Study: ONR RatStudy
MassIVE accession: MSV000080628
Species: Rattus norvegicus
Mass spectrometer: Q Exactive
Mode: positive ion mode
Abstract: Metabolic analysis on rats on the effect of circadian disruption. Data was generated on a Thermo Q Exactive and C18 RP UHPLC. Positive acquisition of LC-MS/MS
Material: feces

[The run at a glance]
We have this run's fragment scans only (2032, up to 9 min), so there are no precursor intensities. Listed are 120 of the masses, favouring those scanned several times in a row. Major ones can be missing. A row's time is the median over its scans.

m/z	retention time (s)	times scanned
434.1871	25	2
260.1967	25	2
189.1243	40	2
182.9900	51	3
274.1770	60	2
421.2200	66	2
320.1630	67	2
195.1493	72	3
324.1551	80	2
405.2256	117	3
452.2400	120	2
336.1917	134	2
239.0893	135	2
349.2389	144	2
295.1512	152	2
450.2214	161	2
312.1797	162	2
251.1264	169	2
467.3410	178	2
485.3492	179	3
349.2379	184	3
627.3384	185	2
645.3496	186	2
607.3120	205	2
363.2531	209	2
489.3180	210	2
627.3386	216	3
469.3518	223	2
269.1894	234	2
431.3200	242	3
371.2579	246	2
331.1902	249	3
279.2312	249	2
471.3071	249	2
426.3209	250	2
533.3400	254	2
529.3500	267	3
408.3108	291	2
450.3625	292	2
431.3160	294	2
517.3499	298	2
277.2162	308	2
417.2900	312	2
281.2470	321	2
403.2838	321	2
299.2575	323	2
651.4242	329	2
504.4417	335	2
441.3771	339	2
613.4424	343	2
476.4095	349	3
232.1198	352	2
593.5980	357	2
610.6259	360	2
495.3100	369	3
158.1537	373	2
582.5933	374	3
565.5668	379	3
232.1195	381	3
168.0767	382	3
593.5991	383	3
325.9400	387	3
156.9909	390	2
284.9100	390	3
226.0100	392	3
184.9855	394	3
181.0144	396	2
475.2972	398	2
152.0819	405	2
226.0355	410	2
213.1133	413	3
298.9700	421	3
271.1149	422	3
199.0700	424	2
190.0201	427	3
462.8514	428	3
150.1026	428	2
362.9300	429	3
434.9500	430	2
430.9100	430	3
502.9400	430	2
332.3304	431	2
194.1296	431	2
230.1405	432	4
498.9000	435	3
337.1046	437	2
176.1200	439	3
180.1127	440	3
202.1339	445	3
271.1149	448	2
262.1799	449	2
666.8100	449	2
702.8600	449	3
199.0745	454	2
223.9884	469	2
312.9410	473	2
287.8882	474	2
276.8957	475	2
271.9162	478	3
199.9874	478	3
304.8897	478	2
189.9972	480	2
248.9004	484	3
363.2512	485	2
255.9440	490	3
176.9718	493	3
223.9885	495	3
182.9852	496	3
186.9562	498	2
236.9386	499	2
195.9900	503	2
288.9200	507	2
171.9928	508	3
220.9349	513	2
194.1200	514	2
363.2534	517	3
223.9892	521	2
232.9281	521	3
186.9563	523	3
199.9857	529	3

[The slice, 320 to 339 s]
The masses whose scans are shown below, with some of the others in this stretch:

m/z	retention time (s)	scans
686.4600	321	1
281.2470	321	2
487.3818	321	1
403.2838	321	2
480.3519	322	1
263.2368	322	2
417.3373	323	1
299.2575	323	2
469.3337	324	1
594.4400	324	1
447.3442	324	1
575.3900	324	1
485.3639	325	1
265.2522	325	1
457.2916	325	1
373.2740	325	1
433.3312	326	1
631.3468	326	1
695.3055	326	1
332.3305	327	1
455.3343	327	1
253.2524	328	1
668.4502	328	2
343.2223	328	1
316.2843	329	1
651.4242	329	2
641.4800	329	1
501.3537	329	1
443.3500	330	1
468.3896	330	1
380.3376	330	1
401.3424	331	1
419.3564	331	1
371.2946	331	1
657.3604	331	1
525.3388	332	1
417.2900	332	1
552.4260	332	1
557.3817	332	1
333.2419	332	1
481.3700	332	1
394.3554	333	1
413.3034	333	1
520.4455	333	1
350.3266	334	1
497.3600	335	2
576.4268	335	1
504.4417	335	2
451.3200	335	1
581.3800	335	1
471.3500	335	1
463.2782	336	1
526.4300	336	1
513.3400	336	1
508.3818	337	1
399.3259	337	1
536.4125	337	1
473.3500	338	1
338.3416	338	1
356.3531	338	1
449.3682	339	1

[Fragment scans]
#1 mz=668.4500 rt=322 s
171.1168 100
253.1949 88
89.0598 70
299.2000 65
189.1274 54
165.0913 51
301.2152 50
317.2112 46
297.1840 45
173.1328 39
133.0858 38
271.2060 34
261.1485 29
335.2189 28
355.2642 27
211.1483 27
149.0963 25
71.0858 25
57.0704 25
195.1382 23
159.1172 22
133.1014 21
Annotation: Ion C40H62NO7+, likely [M+NH4]+ of C40H58O7; structure open. This scan alone may not settle the call. (p = 0.84)

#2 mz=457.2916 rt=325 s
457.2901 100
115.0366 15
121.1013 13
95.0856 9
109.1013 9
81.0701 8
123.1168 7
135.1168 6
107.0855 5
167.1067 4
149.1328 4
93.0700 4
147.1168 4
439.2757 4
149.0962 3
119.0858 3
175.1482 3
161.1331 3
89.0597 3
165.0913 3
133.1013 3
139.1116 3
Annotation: Small ions: 123.1168 C9H15+, 121.1013 C9H13+, 109.1013 C8H13+, 95.0856 C7H11+, 81.0701 C6H9+.

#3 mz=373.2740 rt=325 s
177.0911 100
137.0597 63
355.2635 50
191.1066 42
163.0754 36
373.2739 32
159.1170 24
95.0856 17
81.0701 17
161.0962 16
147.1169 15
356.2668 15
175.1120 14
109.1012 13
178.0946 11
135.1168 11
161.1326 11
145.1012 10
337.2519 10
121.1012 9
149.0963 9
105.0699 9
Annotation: Composition C24H37O3+; not identified further. (p = 0.99)

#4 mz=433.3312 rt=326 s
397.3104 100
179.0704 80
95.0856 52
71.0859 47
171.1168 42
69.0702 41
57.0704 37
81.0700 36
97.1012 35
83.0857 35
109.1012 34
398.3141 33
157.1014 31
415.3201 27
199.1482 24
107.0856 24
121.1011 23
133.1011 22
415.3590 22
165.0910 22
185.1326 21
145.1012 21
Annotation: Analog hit: cholestan-6-oxo-3,5-diol (LMST01010126) | CC(C)CCCC(C)C1CCC2C3CC(=O)C4(O)CC(O)CCC4(C)C3CCC12C | [M+H]+ | delta +13.9793 | +O -H2. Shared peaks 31, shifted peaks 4. That gives C27H44O4 ([M+H]+). The scaffold is a hypothesis.

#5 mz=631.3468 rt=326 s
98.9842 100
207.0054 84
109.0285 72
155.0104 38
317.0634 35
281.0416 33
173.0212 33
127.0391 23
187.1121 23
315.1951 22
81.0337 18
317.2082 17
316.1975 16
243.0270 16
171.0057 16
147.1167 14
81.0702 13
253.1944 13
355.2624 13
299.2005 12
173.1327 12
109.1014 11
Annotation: Small ions: 173.1327 C13H17+, 147.1167 C11H15+, 109.1014 C8H13+, 81.0702 C6H9+.

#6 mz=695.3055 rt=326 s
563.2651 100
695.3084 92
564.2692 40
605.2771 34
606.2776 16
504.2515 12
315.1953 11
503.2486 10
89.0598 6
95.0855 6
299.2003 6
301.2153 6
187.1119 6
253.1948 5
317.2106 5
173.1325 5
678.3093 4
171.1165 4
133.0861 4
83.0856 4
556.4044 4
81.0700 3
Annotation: Precursor loses C5H8O4 to 563.2651. Best ion formula, uncertain: C39H43N4O8+. (p = 0.53)

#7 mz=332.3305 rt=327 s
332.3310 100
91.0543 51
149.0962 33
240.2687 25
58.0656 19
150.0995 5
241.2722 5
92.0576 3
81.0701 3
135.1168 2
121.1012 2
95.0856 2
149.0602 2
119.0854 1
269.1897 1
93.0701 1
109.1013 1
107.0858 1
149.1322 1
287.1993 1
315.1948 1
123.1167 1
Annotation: Likely Benzyl-dimethyl-tetradecylammonium, CCCCCCCCCCCCCC[N+](C)(C)Cc1ccccc1 or a close isomer (C23H42N, [M]+). (p = 0.77) Likely class: Benzene and substituted derivatives.

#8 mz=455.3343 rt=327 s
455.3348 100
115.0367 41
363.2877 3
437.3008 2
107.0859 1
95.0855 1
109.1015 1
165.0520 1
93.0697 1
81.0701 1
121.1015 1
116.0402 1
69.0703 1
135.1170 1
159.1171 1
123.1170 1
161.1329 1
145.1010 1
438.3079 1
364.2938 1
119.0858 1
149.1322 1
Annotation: Ion C24H48NaO6+, likely [M+Na]+ of C24H48O6; structure open. (p = 0.96)

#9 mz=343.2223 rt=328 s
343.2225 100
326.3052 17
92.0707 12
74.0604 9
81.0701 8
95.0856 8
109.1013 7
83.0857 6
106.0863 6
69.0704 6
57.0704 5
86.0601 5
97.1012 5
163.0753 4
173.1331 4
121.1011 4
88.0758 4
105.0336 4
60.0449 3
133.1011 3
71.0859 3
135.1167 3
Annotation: Small ions: 109.1013 C8H13+, 95.0856 C7H11+, 92.0707 C3H10NO2+, 81.0701 C6H9+, 74.0604 C3H8NO+.

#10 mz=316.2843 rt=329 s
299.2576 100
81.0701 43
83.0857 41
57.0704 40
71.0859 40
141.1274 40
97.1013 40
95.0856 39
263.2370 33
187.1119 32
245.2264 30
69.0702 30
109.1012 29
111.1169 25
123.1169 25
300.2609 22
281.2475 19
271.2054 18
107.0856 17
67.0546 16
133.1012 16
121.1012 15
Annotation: Level 3: related to the [M+NH4]+ ion of Neodihydroprotolichesterinic acid, CC1C(=O)OC(CCCCCCCCCC(C)(C)C)C1C(=O)O, with -CO (-27.9949 Da). 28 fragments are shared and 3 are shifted. That gives C18H34O3 ([M+NH4]+). The link is tentative.

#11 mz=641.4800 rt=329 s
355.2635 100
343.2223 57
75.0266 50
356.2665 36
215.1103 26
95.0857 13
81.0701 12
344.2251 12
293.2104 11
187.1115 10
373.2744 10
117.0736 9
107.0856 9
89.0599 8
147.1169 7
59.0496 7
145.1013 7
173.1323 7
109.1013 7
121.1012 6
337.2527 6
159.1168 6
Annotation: Ion C40H65O6+, likely [M+H]+ of C40H64O6; structure open. Some main peaks are unassigned, so the spectrum may be mixed.

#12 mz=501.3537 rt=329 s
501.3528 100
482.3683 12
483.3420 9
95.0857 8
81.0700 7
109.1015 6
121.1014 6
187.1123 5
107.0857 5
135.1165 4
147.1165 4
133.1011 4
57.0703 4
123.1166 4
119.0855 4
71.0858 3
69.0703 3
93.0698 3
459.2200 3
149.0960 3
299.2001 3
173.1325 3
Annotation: Precursor loses H2O to 483.3420. Best ion formula, uncertain: C29H50NaO5+. This scan alone may not settle the call. (p = 0.72)

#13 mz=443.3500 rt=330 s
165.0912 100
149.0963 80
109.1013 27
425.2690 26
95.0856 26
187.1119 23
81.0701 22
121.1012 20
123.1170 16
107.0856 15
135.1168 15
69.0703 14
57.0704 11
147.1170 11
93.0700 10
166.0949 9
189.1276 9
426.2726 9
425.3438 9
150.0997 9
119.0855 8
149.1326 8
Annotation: Best ion formula, uncertain: C29H47O3+. This scan alone may not settle the call. (p = 0.86)

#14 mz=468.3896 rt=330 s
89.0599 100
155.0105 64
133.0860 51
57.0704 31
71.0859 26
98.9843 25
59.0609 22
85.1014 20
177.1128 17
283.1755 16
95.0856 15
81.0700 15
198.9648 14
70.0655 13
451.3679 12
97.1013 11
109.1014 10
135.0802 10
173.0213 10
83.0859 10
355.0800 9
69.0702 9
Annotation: Ion C24H54NO7+, likely [M+NH4]+ of C24H50O7; structure open. (p = 0.78). Likely class: Organooxygen compounds.
Chance of each structure for C24H50O7 [M+NH4]+: Hexaethylene glycol monododecyl ether, CCCCCCCCCCCCOCCOCCOCCOCCOCCOCCO, p=0.16; CCCCCCCC(CCCC)OCCOCCOCCOCCOCCOCCO, p=0.06; CCCCCCCCCCC(C)OCCOCCOCCOCCOCCOCCO (in silico), p=0.05; none of these, p=0.73

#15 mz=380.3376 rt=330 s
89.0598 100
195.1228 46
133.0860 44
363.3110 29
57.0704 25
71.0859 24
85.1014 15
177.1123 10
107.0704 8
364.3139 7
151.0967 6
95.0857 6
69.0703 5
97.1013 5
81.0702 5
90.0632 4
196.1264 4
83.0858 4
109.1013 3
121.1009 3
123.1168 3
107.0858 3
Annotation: Precursor loses NH3 to 363.3110. Likely 3,6,9,12-Tetraoxatetracosan-1-ol, CCCCCCCCCCCCOCCOCCOCCOCCO or a close isomer (C20H42O5, [M+NH4]+). (p = 0.80) Likely class: Organooxygen compounds.

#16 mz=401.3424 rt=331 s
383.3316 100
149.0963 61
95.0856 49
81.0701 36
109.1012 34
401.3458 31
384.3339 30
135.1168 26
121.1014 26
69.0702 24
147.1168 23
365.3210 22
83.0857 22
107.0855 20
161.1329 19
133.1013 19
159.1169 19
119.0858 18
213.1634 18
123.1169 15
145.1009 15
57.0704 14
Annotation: Composition C27H45O2+; not identified further. (p = 1.00) Likely class: Steroids and steroid derivatives.

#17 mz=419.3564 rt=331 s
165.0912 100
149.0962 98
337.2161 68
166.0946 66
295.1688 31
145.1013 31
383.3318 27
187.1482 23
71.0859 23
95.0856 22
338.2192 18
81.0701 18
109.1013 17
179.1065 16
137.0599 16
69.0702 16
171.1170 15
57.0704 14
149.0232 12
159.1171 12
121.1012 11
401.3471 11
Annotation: Precursor loses H2O to 401.3471. Small ions: 145.1013 C11H13+, 109.1013 C8H13+, 95.0856 C7H11+, 81.0701 C6H9+, 71.0859 C5H11+.

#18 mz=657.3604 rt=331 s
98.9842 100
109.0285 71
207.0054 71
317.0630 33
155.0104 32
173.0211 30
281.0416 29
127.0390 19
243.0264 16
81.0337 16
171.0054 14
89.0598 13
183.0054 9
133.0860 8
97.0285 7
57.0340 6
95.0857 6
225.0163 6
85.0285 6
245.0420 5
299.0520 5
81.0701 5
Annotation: Small ions: 95.0857 C7H11+, 89.0598 C4H9O2+, 85.0285 C4H5O2+, 57.0340 C3H5O+. Candidate ion formulas, none certain: C35H54NaO10+ 0.18.

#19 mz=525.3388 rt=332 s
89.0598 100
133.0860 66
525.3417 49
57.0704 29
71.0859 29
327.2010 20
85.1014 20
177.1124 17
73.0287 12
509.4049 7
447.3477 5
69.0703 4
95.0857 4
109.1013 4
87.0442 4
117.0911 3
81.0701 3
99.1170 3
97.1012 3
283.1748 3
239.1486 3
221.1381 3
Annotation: Small ions: 89.0598 C4H9O2+, 85.1014 C6H13+, 73.0287 C3H5O2+, 71.0859 C5H11+, 57.0704 C4H9+. Candidate ion formulas, none certain: C24H49N2O10+ 0.27.

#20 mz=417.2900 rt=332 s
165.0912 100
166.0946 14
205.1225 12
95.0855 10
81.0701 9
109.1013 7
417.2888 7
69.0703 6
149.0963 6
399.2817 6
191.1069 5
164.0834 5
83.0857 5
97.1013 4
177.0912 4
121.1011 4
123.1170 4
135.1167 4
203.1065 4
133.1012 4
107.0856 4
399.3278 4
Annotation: Small ions: 109.1013 C8H13+, 95.0855 C7H11+, 81.0701 C6H9+, 69.0703 C5H9+. Candidate ion formulas, none certain: C21H42N2O4P+ 0.28.

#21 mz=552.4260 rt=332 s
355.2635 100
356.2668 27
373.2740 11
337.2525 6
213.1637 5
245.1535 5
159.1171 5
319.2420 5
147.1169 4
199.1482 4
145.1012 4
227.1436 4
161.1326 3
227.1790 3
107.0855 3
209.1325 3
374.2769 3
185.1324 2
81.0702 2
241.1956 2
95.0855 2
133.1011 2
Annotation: Composition C32H58NO6+; not identified further. Some main peaks are unassigned, so the spectrum may be mixed.

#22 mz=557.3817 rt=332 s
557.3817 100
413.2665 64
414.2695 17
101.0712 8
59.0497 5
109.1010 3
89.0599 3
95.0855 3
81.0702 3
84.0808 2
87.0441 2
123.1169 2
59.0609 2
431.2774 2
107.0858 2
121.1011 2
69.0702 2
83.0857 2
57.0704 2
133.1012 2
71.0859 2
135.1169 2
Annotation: Ion C32H54NaO6+, likely [M+Na]+ of C32H54O6; structure open. (p = 0.90).
Chance of each structure for C32H54O6 [M+Na]+: CCCCCCCC(=O)OC1CCC2(C)C(C1)CC(O)C1C2CC(O)C2(C)C(C(C)CCC(=O)O)CCC12, p=0.48; CCCCCCOC(=O)CCCC(C)(C)c1cc(O)c(C(C)(C)CCCC(=O)OCCCCCC)cc1O, p=0.09; none of these, p=0.43

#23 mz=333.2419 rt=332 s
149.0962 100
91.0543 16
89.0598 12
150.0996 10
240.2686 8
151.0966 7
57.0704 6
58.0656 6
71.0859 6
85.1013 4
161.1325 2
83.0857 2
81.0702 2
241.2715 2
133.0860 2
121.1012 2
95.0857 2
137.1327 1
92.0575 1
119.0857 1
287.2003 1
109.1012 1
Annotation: Best ion formula, uncertain: C21H33O3+. The call may need more than this one scan. (p = 0.67)

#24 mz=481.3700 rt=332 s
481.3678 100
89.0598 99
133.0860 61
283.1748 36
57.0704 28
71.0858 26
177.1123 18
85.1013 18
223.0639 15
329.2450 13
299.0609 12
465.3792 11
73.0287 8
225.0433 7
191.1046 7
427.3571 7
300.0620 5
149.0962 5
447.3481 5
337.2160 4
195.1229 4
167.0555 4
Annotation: Small ions: 89.0598 C4H9O2+, 85.1013 C6H13+, 73.0287 C3H5O2+, 71.0858 C5H11+, 57.0704 C4H9+.

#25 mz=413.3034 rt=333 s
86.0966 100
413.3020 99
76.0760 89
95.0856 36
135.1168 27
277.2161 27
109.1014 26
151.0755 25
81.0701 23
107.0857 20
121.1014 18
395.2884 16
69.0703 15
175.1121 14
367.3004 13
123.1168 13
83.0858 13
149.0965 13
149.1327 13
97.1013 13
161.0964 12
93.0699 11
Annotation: Small ions: 135.1168 C10H15+, 109.1014 C8H13+, 95.0856 C7H11+, 86.0966 C5H12N+, 76.0760 C3H10NO+. Candidate ion formulas, none certain: C22H41N2O5+ 0.38.

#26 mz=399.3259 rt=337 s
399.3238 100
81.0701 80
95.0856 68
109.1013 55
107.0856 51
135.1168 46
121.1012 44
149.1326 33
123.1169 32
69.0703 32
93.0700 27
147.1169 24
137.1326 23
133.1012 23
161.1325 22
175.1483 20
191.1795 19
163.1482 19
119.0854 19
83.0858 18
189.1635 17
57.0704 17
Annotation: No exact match. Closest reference: 24(S)-hydroxycholesterol, CC(C)C(O)CCC(C)C1CCC2C3CC=C4CC(O)CCC4(C)C3CCC12C ([M+H-H2O]+ 385.3465), shifted by +13.9793 (+O -H2). (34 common, 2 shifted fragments) That gives C27H43O2+. Probably CH2 oxidized to a carbonyl; the site is not known. The link is tentative.

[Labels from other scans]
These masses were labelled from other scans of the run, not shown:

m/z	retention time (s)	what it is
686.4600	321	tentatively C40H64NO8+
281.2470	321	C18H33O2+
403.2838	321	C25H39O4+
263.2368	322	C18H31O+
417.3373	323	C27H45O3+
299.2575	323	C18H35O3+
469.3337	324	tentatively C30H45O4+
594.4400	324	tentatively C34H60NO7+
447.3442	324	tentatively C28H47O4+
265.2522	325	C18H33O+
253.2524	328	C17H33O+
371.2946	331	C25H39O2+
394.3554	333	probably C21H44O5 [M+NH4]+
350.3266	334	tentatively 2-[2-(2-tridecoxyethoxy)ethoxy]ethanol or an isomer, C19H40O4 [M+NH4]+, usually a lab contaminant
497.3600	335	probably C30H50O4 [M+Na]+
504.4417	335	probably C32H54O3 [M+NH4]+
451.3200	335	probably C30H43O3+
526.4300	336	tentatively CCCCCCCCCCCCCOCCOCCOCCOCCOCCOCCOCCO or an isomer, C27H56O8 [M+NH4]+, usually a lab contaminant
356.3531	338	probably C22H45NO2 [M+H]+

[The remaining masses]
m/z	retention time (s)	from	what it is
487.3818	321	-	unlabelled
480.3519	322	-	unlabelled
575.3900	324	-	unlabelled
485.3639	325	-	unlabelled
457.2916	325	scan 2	unlabelled
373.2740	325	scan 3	C24H37O3+
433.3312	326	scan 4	probably C27H44O4 [M+H]+
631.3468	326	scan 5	unlabelled
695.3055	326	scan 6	tentatively C39H43N4O8+
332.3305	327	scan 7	likely Benzyl-dimethyl-tetradecylammonium or an isomer, C23H42N [M]+, usually a lab contaminant
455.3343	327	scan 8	probably C24H48O6 [M+Na]+
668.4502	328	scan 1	probably C40H58O7 [M+NH4]+
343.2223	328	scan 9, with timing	probably [M+2Na-H]+ of the molecule that gives 316.2843 (C18H34O3)
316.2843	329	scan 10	probably C18H34O3 [M+NH4]+
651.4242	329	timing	probably [M+H]+ of the molecule that gives 668.4502 (C40H58O7)
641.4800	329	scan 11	probably C40H64O6 [M+H]+ (the spectrum may be mixed)
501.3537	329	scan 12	tentatively C29H50NaO5+
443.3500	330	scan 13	tentatively C29H47O3+
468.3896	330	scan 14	probably C24H50O7 [M+NH4]+
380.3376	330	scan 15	likely 3,6,9,12-Tetraoxatetracosan-1-ol or an isomer, C20H42O5 [M+NH4]+, usually a lab contaminant
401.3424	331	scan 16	C27H45O2+
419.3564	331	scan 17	unlabelled
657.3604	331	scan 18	unlabelled
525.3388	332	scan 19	unlabelled
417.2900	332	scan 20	unlabelled
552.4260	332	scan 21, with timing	probably [M+NH4]+ of the molecule that gives 557.3817 (C32H54O6)
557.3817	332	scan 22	probably C32H54O6 [M+Na]+
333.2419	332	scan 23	tentatively C21H33O3+
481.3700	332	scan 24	unlabelled
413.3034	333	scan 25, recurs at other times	unlabelled (perhaps background, or a peak's tail)
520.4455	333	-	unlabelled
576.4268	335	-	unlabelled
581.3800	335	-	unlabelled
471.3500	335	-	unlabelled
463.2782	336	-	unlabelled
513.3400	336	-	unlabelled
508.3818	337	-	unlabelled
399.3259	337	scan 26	C27H43O2+
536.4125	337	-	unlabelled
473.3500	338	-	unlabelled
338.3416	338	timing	probably [M+H-H2O]+ of the molecule that gives 356.3531 (C22H45NO2)
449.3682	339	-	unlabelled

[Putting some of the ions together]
- At 328 s, 2 masses probably come from one molecule, C40H58O7: 668.4502 [M+NH4]+ and 651.4242 [M+H]+.
- At 329 s, 2 masses probably come from one molecule, C18H34O3: 316.2843 [M+NH4]+ and 343.2223 [M+2Na-H]+.
- At 332 s, 2 masses probably come from one molecule, C32H54O6: 557.3817 [M+Na]+ and 552.4260 [M+NH4]+.
- At 338 s, 2 masses probably come from one molecule, C22H45NO2: 356.3531 [M+H]+ and 338.3416 [M+H-H2O]+.